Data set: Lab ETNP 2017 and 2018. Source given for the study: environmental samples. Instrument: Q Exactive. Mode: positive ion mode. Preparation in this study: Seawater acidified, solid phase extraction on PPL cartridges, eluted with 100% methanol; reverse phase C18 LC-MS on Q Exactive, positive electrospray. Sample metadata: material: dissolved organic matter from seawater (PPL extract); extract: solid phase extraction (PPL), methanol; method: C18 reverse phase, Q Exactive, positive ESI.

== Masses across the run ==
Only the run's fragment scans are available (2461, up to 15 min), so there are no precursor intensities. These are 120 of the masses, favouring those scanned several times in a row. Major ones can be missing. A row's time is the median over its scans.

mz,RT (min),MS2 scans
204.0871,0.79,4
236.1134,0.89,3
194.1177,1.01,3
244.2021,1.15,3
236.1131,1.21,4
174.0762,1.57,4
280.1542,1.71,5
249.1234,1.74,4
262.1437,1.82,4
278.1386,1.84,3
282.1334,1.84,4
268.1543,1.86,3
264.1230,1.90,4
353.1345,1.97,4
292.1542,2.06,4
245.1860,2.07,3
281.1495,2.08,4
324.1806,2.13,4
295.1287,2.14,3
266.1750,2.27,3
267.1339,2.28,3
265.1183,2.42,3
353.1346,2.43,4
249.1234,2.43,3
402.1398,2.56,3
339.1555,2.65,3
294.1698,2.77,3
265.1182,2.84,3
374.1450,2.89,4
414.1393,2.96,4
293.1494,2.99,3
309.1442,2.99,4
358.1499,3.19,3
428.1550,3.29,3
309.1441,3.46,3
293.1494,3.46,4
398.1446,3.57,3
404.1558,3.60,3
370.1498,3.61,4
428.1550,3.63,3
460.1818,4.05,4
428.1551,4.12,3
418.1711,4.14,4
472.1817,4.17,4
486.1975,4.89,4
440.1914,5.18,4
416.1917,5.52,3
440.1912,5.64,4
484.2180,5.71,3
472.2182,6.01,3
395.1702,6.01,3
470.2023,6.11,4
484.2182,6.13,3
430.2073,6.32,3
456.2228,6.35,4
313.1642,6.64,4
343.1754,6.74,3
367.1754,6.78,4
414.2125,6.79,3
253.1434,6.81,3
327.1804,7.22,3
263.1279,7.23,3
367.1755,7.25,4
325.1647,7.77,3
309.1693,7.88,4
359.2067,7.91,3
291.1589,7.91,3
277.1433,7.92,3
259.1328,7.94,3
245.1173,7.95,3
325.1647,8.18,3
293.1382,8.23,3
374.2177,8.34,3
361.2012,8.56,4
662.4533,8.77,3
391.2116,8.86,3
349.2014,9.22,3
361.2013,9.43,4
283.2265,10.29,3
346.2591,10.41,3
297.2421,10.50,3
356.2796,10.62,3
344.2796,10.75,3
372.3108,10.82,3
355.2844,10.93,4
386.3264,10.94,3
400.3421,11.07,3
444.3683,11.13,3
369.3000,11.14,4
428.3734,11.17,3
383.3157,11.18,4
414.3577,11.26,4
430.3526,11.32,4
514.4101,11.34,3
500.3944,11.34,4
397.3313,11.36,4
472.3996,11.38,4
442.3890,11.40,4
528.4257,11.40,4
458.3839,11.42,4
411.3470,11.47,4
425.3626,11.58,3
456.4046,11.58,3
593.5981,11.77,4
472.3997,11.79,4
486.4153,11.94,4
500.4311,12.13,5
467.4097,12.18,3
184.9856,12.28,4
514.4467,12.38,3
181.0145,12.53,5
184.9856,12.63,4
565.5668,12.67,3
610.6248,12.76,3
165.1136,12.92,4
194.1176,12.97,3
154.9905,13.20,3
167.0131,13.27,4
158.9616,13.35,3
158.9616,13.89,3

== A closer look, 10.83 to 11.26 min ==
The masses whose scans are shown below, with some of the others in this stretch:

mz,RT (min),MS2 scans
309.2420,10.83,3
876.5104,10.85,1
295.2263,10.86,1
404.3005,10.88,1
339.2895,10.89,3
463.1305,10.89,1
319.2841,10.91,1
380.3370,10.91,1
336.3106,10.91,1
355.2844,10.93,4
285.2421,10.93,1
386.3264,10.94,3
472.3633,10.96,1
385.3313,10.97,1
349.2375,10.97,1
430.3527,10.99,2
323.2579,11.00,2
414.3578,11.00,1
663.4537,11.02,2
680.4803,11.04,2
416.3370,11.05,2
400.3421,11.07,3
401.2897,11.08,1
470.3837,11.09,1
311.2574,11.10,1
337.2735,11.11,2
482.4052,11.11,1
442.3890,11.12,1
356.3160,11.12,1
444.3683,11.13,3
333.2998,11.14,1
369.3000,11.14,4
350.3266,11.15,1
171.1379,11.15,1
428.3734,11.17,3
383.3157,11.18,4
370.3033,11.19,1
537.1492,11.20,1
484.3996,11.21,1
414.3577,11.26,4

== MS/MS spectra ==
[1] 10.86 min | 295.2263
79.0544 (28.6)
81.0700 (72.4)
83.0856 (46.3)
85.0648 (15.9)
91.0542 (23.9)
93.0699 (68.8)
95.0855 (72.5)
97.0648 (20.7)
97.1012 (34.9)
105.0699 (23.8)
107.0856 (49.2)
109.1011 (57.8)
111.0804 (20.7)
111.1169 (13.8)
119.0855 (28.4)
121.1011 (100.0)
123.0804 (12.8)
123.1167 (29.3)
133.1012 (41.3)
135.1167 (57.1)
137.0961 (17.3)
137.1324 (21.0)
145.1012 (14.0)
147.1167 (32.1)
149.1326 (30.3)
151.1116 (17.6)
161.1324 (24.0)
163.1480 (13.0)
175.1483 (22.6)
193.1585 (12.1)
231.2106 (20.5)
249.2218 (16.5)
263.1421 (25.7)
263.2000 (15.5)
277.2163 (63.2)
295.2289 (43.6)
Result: The ion is C18H31O3+. Estimated probability 1.00.
Annotated peaks: 79.0544: C6H7+; 81.0700: C6H9+; 83.0856: C6H11+; 85.0648: C5H9O+; 91.0542: C7H7+; 93.0699: C7H9+; 95.0855: C7H11+; 97.0648: C6H9O+; 97.1012: C7H13+; 105.0699: C8H9+; 107.0856: C8H11+; 109.1011: C8H13+; 111.0804: C7H11O+; 111.1169: C8H15+; 119.0855: C9H11+; 121.1011: C9H13+; 123.0804: C8H11O+; 123.1167: C9H15+; 133.1012: C10H13+; 135.1167: C10H15+; 137.0961: C9H13O+; 137.1324: C10H17+; 145.1012: C11H13+; 147.1167: C11H15+; 149.1326: C11H17+; 151.1116: C10H15O+; 161.1324: C12H17+; 163.1480: C12H19+; 175.1483: C13H19+; 193.1585: C13H21O+; 231.2106: C17H27+ loss of CH2O2 + H2O; 249.2218: C17H29O+ loss of CH2O2; 263.2000: C17H27O2+ loss of CH4O; 277.2163: C18H29O2+ loss of H2O; 295.2289: C18H31O3+ (precursor)

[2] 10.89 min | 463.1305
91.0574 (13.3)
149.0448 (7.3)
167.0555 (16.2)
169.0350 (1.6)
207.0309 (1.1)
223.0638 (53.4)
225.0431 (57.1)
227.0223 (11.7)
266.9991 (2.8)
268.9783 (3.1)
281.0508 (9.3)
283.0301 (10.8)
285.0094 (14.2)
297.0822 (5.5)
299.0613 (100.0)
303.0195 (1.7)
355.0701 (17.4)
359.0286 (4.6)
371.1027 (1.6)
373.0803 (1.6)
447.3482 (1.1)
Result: Reads as siloxane background ion. Estimated probability 0.92.

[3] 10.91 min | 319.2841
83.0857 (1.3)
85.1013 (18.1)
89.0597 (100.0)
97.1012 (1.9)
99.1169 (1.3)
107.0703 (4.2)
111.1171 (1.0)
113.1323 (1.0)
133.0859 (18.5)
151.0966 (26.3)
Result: [M+H]+ of Triethylene Glycol Monododecyl Ether (C18H38O4); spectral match. CCCCCCCCCCCCOCCOCCOCCO Branching and double-bond position are not determined by this spectrum.
Annotated peaks: 85.1013: C6H13+; 97.1012: C7H13+; 99.1169: C7H15+; 107.0703: C4H11O3+; 111.1171: C8H15+; 113.1323: C8H17+; 151.0966: C6H15O4+

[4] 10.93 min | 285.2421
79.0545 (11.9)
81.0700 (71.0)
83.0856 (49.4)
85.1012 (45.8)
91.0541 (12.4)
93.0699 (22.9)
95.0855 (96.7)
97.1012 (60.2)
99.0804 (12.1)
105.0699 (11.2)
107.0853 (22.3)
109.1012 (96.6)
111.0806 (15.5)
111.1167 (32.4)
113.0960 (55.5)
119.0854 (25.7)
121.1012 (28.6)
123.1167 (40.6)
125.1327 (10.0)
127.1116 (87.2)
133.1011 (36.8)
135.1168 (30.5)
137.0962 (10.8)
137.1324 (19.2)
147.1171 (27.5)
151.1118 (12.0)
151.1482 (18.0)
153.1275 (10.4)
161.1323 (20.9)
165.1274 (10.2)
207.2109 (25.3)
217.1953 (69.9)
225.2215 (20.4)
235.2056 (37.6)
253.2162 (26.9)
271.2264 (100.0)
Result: Ion C17H33O3+, likely [M+H]+ of C17H32O3; structure open. Estimated probability 0.88.
Candidates for C17H32O3 [M+H]+, with the chance of each: methyl 12-oxohexadecanoate, CCCCC(=O)CCCCCCCCCCC(=O)OC: 0.10; methyl 11-oxohexadecanoate, CCCCCC(=O)CCCCCCCCCC(=O)OC: 0.03; something else: 0.87
Annotated peaks: 79.0545: C6H7+; 81.0700: C6H9+; 83.0856: C6H11+; 85.1012: C6H13+; 91.0541: C7H7+; 93.0699: C7H9+; 95.0855: C7H11+; 97.1012: C7H13+; 99.0804: C6H11O+; 105.0699: C8H9+; 107.0853: C8H11+; 109.1012: C8H13+; 111.0806: C7H11O+; 111.1167: C8H15+; 113.0960: C7H13O+; 119.0854: C9H11+; 121.1012: C9H13+; 123.1167: C9H15+; 125.1327: C9H17+; 127.1116: C8H15O+; 133.1011: C10H13+; 135.1168: C10H15+; 137.0962: C9H13O+; 137.1324: C10H17+; 147.1171: C11H15+; 151.1118: C10H15O+; 151.1482: C11H19+; 153.1275: C10H17O+; 207.2109: C15H27+ loss of C2H6O3; 217.1953: C16H25+; 225.2215: C15H29O+ loss of C2H4O2; 235.2056: C16H27O+; 253.2162: C16H29O2+ loss of CH4O; 271.2264: C16H31O3+ loss of CH2

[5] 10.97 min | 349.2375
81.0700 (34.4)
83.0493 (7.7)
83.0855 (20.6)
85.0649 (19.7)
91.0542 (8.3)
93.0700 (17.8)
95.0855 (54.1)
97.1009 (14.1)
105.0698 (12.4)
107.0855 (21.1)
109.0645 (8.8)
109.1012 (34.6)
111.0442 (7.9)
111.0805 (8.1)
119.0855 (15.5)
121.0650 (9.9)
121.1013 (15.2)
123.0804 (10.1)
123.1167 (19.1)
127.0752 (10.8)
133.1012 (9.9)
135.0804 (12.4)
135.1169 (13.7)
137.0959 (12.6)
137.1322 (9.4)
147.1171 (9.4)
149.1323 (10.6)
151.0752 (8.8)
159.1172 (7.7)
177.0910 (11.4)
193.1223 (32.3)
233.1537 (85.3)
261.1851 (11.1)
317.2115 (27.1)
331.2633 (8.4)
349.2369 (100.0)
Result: The ion is C21H33O4+. Estimated probability 1.00.
Annotated peaks: 81.0700: C6H9+; 83.0493: C5H7O+; 83.0855: C6H11+; 85.0649: C5H9O+; 91.0542: C7H7+; 93.0700: C7H9+; 95.0855: C7H11+; 97.1009: C7H13+; 105.0698: C8H9+; 107.0855: C8H11+; 109.0645: C7H9O+; 109.1012: C8H13+; 111.0442: C6H7O2+; 111.0805: C7H11O+; 119.0855: C9H11+; 121.0650: C8H9O+; 121.1013: C9H13+; 123.0804: C8H11O+; 123.1167: C9H15+; 127.0752: C7H11O2+; 133.1012: C10H13+; 135.0804: C9H11O+; 135.1169: C10H15+; 137.0959: C9H13O+; 137.1322: C10H17+; 147.1171: C11H15+; 149.1323: C11H17+; 151.0752: C9H11O2+; 159.1172: C12H15+; 177.0910: C11H13O2+; 193.1223: C12H17O2+; 233.1537: C15H21O2+; 261.1851: C17H25O2+ loss of C4H8O2; 317.2115: C20H29O3+ loss of CH4O; 349.2369: C21H33O4+ (precursor)

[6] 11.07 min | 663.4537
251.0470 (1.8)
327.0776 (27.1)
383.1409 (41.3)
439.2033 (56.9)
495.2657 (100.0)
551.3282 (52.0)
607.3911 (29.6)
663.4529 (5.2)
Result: C42H63O4P, seen as [M+H]+. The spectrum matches Tris(2,4-di-tert-butylphenyl)phosphate, CC(C)(C)c1ccc(OP(=O)(Oc2ccc(C(C)(C)C)cc2C(C)(C)C)Oc2ccc(C(C)(C)C)cc2C(C)(C)C)c(C(C)(C)C)c1 (MSI level 2). No standard was run, so an isomer is possible.
Annotated peaks: 383.1409: C22H24O4P+; 439.2033: C26H32O4P+; 495.2657: C30H40O4P+; 551.3282: C34H48O4P+; 607.3911: C38H56O4P+ loss of C4H8; 663.4529: C42H64O4P+ (precursor)

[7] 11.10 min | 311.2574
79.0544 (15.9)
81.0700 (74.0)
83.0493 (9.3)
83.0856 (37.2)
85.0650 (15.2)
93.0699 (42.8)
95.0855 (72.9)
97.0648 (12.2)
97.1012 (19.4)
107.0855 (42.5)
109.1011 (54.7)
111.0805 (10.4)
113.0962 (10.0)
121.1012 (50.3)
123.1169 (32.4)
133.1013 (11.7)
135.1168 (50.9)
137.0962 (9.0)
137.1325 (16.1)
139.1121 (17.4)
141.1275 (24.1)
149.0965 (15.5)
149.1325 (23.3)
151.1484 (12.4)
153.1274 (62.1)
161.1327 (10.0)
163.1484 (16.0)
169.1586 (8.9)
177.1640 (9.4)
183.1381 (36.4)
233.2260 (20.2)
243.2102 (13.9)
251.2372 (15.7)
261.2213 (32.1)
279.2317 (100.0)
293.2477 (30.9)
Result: Likely the lipid FA 18:2;O methyl ester (C19H34O3, [M+H]+). Estimated probability 0.80.
Annotated peaks: 79.0544: C6H7+; 81.0700: C6H9+; 83.0493: C5H7O+; 83.0856: C6H11+; 85.0650: C5H9O+; 93.0699: C7H9+; 95.0855: C7H11+; 97.0648: C6H9O+; 97.1012: C7H13+; 107.0855: C8H11+; 109.1011: C8H13+; 111.0805: C7H11O+; 113.0962: C7H13O+; 121.1012: C9H13+; 123.1169: C9H15+; 133.1013: C10H13+; 135.1168: C10H15+; 137.0962: C9H13O+; 137.1325: C10H17+; 139.1121: C9H15O+; 141.1275: C9H17O+; 149.0965: C10H13O+; 149.1325: C11H17+; 151.1484: C11H19+; 153.1274: C10H17O+; 161.1327: C12H17+; 163.1484: C12H19+; 169.1586: C11H21O+; 177.1640: C13H21+; 183.1381: C11H19O2+; 233.2260: C17H29+ loss of C2H6O3; 243.2102: C18H27+; 251.2372: C17H31O+ loss of C2H4O2; 261.2213: C18H29O+; 279.2317: C18H31O2+ loss of CH4O; 293.2477: C19H33O2+ loss of H2O

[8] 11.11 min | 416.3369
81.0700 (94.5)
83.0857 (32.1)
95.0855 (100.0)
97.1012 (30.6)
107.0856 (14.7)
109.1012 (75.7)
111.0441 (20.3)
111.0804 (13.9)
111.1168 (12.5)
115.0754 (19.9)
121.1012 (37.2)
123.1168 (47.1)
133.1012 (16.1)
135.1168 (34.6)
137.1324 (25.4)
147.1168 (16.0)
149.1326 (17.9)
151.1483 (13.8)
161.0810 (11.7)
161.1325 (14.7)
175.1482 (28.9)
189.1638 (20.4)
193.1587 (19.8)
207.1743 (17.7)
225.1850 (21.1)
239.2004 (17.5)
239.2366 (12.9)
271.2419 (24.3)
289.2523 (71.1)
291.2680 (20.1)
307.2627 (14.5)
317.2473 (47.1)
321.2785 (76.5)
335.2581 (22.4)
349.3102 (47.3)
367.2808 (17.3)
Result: Ion C23H46NO5+, likely [M+NH4]+ of C23H42O5; structure open. Estimated probability 0.97.
Annotated peaks: 81.0700: C6H9+; 83.0857: C6H11+; 95.0855: C7H11+; 97.1012: C7H13+; 107.0856: C8H11+; 109.1012: C8H13+; 111.0441: C6H7O2+; 111.0804: C7H11O+; 111.1168: C8H15+; 115.0754: C6H11O2+; 121.1012: C9H13+; 123.1168: C9H15+; 133.1012: C10H13+; 135.1168: C10H15+; 137.1324: C10H17+; 147.1168: C11H15+; 149.1326: C11H17+; 151.1483: C11H19+; 161.0810: C7H13O4+; 161.1325: C12H17+; 175.1482: C13H19+; 189.1638: C14H21+; 193.1587: C13H21O+; 207.1743: C14H23O+; 225.1850: C14H25O2+; 239.2004: C15H27O2+; 239.2366: C16H31O+; 271.2419: C20H31+; 289.2523: C20H33O+; 291.2680: C20H35O+; 307.2627: C20H35O2+; 317.2473: C21H33O2+; 321.2785: C21H37O2+; 335.2581: C21H35O3+

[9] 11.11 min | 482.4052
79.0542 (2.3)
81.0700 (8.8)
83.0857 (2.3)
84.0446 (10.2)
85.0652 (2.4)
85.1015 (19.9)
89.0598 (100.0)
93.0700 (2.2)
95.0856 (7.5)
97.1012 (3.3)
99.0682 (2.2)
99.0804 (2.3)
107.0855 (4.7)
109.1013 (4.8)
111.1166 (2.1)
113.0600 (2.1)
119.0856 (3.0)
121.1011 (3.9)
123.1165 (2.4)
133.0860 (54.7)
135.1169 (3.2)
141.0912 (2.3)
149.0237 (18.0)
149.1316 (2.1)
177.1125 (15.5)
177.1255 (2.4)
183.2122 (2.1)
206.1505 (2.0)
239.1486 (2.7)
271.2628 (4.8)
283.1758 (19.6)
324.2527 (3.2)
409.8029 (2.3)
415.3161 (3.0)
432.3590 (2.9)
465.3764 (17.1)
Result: Ion C25H56NO7+, likely [M+NH4]+ of C25H52O7; structure open. Estimated probability 0.94.
Annotated peaks: 81.0700: C6H9+; 85.1015: C6H13+; 95.0856: C7H11+; 107.0855: C8H11+; 109.1013: C8H13+; 283.1758: C12H27O7+

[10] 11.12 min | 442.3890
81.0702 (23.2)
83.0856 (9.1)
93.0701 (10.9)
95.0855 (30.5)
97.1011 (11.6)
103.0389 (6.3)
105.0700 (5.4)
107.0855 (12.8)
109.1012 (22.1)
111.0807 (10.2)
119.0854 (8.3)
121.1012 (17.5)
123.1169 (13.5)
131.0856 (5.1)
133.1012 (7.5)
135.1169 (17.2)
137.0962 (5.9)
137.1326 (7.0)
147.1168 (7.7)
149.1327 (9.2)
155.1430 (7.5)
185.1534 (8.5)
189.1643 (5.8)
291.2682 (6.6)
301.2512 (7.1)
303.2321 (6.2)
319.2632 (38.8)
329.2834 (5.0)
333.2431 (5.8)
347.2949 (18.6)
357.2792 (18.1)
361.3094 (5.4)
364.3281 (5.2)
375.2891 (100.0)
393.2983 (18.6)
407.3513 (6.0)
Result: Ion formula probably C26H52NO4+. Estimated probability 0.56.
Annotated peaks: 81.0702: C6H9+; 83.0856: C6H11+; 93.0701: C7H9+; 95.0855: C7H11+; 97.1011: C7H13+; 103.0389: C4H7O3+; 105.0700: C8H9+; 107.0855: C8H11+; 109.1012: C8H13+; 111.0807: C7H11O+; 119.0854: C9H11+; 121.1012: C9H13+; 123.1169: C9H15+; 131.0856: C10H11+; 133.1012: C10H13+; 135.1169: C10H15+; 137.0962: C9H13O+; 137.1326: C10H17+; 147.1168: C11H15+; 149.1327: C11H17+; 155.1430: C10H19O+; 185.1534: C11H21O2+; 189.1643: C14H21+; 329.2834: C23H37O+; 347.2949: C23H39O2+; 361.3094: C24H41O2+; 407.3513: C26H47O3+ loss of H2O + NH3

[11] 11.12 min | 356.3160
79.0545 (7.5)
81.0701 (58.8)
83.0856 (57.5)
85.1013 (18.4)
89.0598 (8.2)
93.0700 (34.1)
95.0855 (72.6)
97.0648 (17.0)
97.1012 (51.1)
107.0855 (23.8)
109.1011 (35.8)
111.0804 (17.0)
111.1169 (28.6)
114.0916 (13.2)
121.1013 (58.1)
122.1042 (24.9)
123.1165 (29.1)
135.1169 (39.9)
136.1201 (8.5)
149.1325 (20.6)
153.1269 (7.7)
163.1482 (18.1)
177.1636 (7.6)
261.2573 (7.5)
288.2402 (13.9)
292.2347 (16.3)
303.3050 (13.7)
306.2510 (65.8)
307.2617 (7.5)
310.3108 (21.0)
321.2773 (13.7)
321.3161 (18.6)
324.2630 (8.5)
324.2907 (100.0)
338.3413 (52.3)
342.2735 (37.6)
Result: Ion C21H42NO3+, likely [M+H]+ of C21H41NO3; structure open. Estimated probability 0.83.
Annotated peaks: 79.0545: C6H7+; 81.0701: C6H9+; 83.0856: C6H11+; 85.1013: C6H13+; 93.0700: C7H9+; 95.0855: C7H11+; 97.0648: C6H9O+; 97.1012: C7H13+; 107.0855: C8H11+; 109.1011: C8H13+; 111.0804: C7H11O+; 111.1169: C8H15+; 114.0916: C6H12NO+; 121.1013: C9H13+; 123.1165: C9H15+; 135.1169: C10H15+; 149.1325: C11H17+; 153.1269: C10H17O+; 163.1482: C12H19+; 177.1636: C13H21+; 261.2573: C19H33+; 310.3108: C20H40NO+ loss of CH2O2; 324.2907: C20H38NO2+ loss of CH4O

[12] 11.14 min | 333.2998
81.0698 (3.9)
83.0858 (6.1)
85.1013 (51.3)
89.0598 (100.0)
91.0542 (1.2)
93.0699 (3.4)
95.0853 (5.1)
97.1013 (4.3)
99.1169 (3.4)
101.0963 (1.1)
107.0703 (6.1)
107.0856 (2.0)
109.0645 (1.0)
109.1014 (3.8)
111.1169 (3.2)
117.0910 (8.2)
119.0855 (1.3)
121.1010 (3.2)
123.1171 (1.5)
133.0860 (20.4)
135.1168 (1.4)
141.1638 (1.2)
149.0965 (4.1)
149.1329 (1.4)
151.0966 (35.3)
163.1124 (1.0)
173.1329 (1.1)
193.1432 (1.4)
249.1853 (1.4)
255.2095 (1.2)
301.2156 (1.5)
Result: The ion is C19H41O4+. Estimated probability 1.00.
Annotated peaks: 83.0858: C6H11+; 85.1013: C6H13+; 95.0853: C7H11+; 97.1013: C7H13+; 107.0703: C4H11O3+; 117.0910: C6H13O2+; 151.0966: C6H15O4+

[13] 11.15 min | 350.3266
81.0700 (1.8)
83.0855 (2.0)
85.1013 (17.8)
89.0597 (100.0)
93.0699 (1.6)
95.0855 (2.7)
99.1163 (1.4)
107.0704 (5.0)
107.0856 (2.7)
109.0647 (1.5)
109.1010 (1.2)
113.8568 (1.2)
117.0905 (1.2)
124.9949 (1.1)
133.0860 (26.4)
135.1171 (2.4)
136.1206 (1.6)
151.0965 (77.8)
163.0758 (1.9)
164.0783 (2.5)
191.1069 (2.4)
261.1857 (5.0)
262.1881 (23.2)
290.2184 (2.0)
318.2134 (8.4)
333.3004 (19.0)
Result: Ion C19H44NO4+, likely [M+NH4]+ of C19H40O4; structure open. Estimated probability 0.99.
Candidates for C19H40O4 [M+NH4]+, with the chance of each: 2-[2-(2-tridecoxyethoxy)ethoxy]ethanol, CCCCCCCCCCCCCOCCOCCOCCO: 0.43; 2-[2-[2-(11-methyldodecoxy)ethoxy]ethoxy]ethanol, CC(C)CCCCCCCCCCOCCOCCOCCO: 0.03; something else: 0.54
Annotated peaks: 85.1013: C6H13+; 107.0704: C4H11O3+; 151.0965: C6H15O4+; 333.3004: C19H41O4+ loss of NH3

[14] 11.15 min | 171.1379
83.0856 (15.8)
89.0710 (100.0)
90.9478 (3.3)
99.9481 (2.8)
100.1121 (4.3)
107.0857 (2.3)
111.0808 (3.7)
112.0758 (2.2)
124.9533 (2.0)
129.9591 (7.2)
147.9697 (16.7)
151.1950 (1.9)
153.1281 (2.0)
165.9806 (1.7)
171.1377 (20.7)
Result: The ion is C10H19O2+. This scan alone may not settle the call.

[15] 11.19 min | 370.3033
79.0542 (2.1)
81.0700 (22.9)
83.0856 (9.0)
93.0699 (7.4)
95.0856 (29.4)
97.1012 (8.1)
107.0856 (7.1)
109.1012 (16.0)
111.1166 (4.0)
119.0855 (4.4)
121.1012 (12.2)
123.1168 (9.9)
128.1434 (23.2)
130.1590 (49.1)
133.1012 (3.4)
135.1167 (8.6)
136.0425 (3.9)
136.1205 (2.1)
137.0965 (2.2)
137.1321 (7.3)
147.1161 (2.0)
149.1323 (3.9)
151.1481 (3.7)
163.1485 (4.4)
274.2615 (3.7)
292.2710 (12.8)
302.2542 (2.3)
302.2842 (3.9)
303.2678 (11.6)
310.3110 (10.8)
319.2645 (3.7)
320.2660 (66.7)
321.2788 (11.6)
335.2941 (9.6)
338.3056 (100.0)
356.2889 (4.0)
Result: The ion is C22H41O4+. What was isolated is the M+1 isotope of that ion.

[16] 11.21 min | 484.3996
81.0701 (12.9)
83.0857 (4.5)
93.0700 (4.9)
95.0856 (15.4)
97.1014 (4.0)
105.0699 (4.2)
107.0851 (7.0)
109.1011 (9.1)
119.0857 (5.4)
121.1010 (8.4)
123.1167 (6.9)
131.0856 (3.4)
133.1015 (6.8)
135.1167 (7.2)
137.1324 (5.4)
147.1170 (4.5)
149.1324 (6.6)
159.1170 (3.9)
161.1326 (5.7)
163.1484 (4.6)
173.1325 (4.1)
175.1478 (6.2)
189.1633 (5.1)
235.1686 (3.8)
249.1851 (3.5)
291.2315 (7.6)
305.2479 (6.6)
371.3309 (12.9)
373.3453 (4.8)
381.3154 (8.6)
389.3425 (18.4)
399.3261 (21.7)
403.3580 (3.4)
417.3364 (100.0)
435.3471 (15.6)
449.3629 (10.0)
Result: The ion is C28H54NO5+. Estimated probability 1.00.
Annotated peaks: 81.0701: C6H9+; 83.0857: C6H11+; 93.0700: C7H9+; 95.0856: C7H11+; 97.1014: C7H13+; 105.0699: C8H9+; 107.0851: C8H11+; 109.1011: C8H13+; 119.0857: C9H11+; 121.1010: C9H13+; 123.1167: C9H15+; 133.1015: C10H13+; 135.1167: C10H15+; 137.1324: C10H17+; 147.1170: C11H15+; 149.1324: C11H17+; 161.1326: C12H17+; 163.1484: C12H19+; 173.1325: C13H17+; 175.1478: C13H19+; 189.1633: C14H21+; 371.3309: C26H43O+; 373.3453: C26H45O+; 381.3154: C27H41O+; 389.3425: C26H45O2+; 399.3261: C27H43O2+; 417.3364: C27H45O3+; 435.3471: C27H47O4+; 449.3629: C28H49O4+ loss of H2O + NH3

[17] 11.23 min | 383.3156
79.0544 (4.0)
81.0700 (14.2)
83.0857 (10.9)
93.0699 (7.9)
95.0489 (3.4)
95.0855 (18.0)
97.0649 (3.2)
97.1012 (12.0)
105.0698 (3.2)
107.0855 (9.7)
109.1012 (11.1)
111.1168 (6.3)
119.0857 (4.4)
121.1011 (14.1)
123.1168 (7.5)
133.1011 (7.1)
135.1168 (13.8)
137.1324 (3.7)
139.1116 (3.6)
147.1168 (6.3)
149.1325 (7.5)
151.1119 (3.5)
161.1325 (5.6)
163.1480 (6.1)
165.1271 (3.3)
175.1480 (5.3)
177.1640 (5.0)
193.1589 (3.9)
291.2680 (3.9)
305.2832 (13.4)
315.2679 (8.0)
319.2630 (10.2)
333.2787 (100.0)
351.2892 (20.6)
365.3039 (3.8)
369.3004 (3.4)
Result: The ion is C23H43O4+. Estimated probability 1.00.
Annotated peaks: 81.0700: C6H9+; 83.0857: C6H11+; 93.0699: C7H9+; 95.0855: C7H11+; 97.1012: C7H13+; 107.0855: C8H11+; 109.1012: C8H13+; 111.1168: C8H15+; 119.0857: C9H11+; 121.1011: C9H13+; 123.1168: C9H15+; 133.1011: C10H13+; 135.1168: C10H15+; 147.1168: C11H15+; 149.1325: C11H17+; 161.1325: C12H17+; 163.1480: C12H19+; 175.1480: C13H19+; 177.1640: C13H21+; 305.2832: C21H37O+ loss of C2H6O3; 315.2679: C22H35O+; 319.2630: C21H35O2+; 333.2787: C22H37O2+; 351.2892: C22H39O3+ loss of CH4O

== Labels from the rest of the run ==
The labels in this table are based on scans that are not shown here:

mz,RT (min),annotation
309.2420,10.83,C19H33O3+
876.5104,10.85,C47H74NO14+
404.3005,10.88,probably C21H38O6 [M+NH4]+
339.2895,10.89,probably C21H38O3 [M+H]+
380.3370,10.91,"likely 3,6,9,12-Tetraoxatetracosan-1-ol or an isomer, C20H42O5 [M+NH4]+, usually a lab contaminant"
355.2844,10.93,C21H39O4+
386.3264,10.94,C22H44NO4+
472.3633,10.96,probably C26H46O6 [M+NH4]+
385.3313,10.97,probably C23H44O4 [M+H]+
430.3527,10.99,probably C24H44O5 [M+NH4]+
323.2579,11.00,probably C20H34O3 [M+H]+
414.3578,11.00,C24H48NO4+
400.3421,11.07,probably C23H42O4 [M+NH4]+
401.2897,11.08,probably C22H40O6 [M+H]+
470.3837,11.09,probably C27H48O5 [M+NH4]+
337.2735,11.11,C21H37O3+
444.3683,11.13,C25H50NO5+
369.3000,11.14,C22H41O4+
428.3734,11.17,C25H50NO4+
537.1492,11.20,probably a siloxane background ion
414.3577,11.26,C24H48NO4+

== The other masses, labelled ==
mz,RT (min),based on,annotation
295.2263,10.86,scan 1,C18H31O3+
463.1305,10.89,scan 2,probably a siloxane background ion
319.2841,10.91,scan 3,"putatively Triethylene Glycol Monododecyl Ether or an isomer, C18H38O4 [M+H]+, usually a lab contaminant"
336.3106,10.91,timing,"probably [M+NH4]+ of the molecule that gives 319.2841 (putatively Triethylene Glycol Monododecyl Ether or an isomer), usually a lab contaminant"
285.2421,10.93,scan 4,probably C17H32O3 [M+H]+
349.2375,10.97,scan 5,C21H33O4+
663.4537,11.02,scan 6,"putatively Tris(2,4-di-tert-butylphenyl)phosphate, C42H63O4P [M+H]+, usually a lab contaminant"
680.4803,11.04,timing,"probably [M+NH4]+ of the molecule that gives 663.4537 (putatively Tris(2,4-di-tert-butylphenyl)phosphate), usually a lab contaminant"
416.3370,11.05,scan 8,probably C23H42O5 [M+NH4]+
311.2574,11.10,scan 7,"likely FA 18:2;O methyl ester, C19H34O3 [M+H]+"
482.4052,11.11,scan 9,probably C25H52O7 [M+NH4]+
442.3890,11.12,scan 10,tentatively C26H52NO4+
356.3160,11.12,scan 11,probably C21H41NO3 [M+H]+
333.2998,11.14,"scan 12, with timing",probably [M+H]+ of the molecule that gives 350.3266 (C19H40O4)
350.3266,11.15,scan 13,probably C19H40O4 [M+NH4]+
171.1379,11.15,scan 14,probably C10H19O2+
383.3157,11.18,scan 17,C23H43O4+
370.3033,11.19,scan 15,perhaps an isotope peak of C22H41O4+
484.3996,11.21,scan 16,C28H54NO5+

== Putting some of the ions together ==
- At 10.91 min, 2 masses probably come from one molecule, putatively Triethylene Glycol Monododecyl Ether or an isomer (C18H38O4), usually a lab contaminant: 319.2841 [M+H]+ and 336.3106 [M+NH4]+.
- At 11.02 min, 2 masses probably come from one molecule, putatively Tris(2,4-di-tert-butylphenyl)phosphate (C42H63O4P), usually a lab contaminant: 663.4537 [M+H]+ and 680.4803 [M+NH4]+.
- At 11.15 min, 2 masses probably come from one molecule, C19H40O4: 350.3266 [M+NH4]+ and 333.2998 [M+H]+.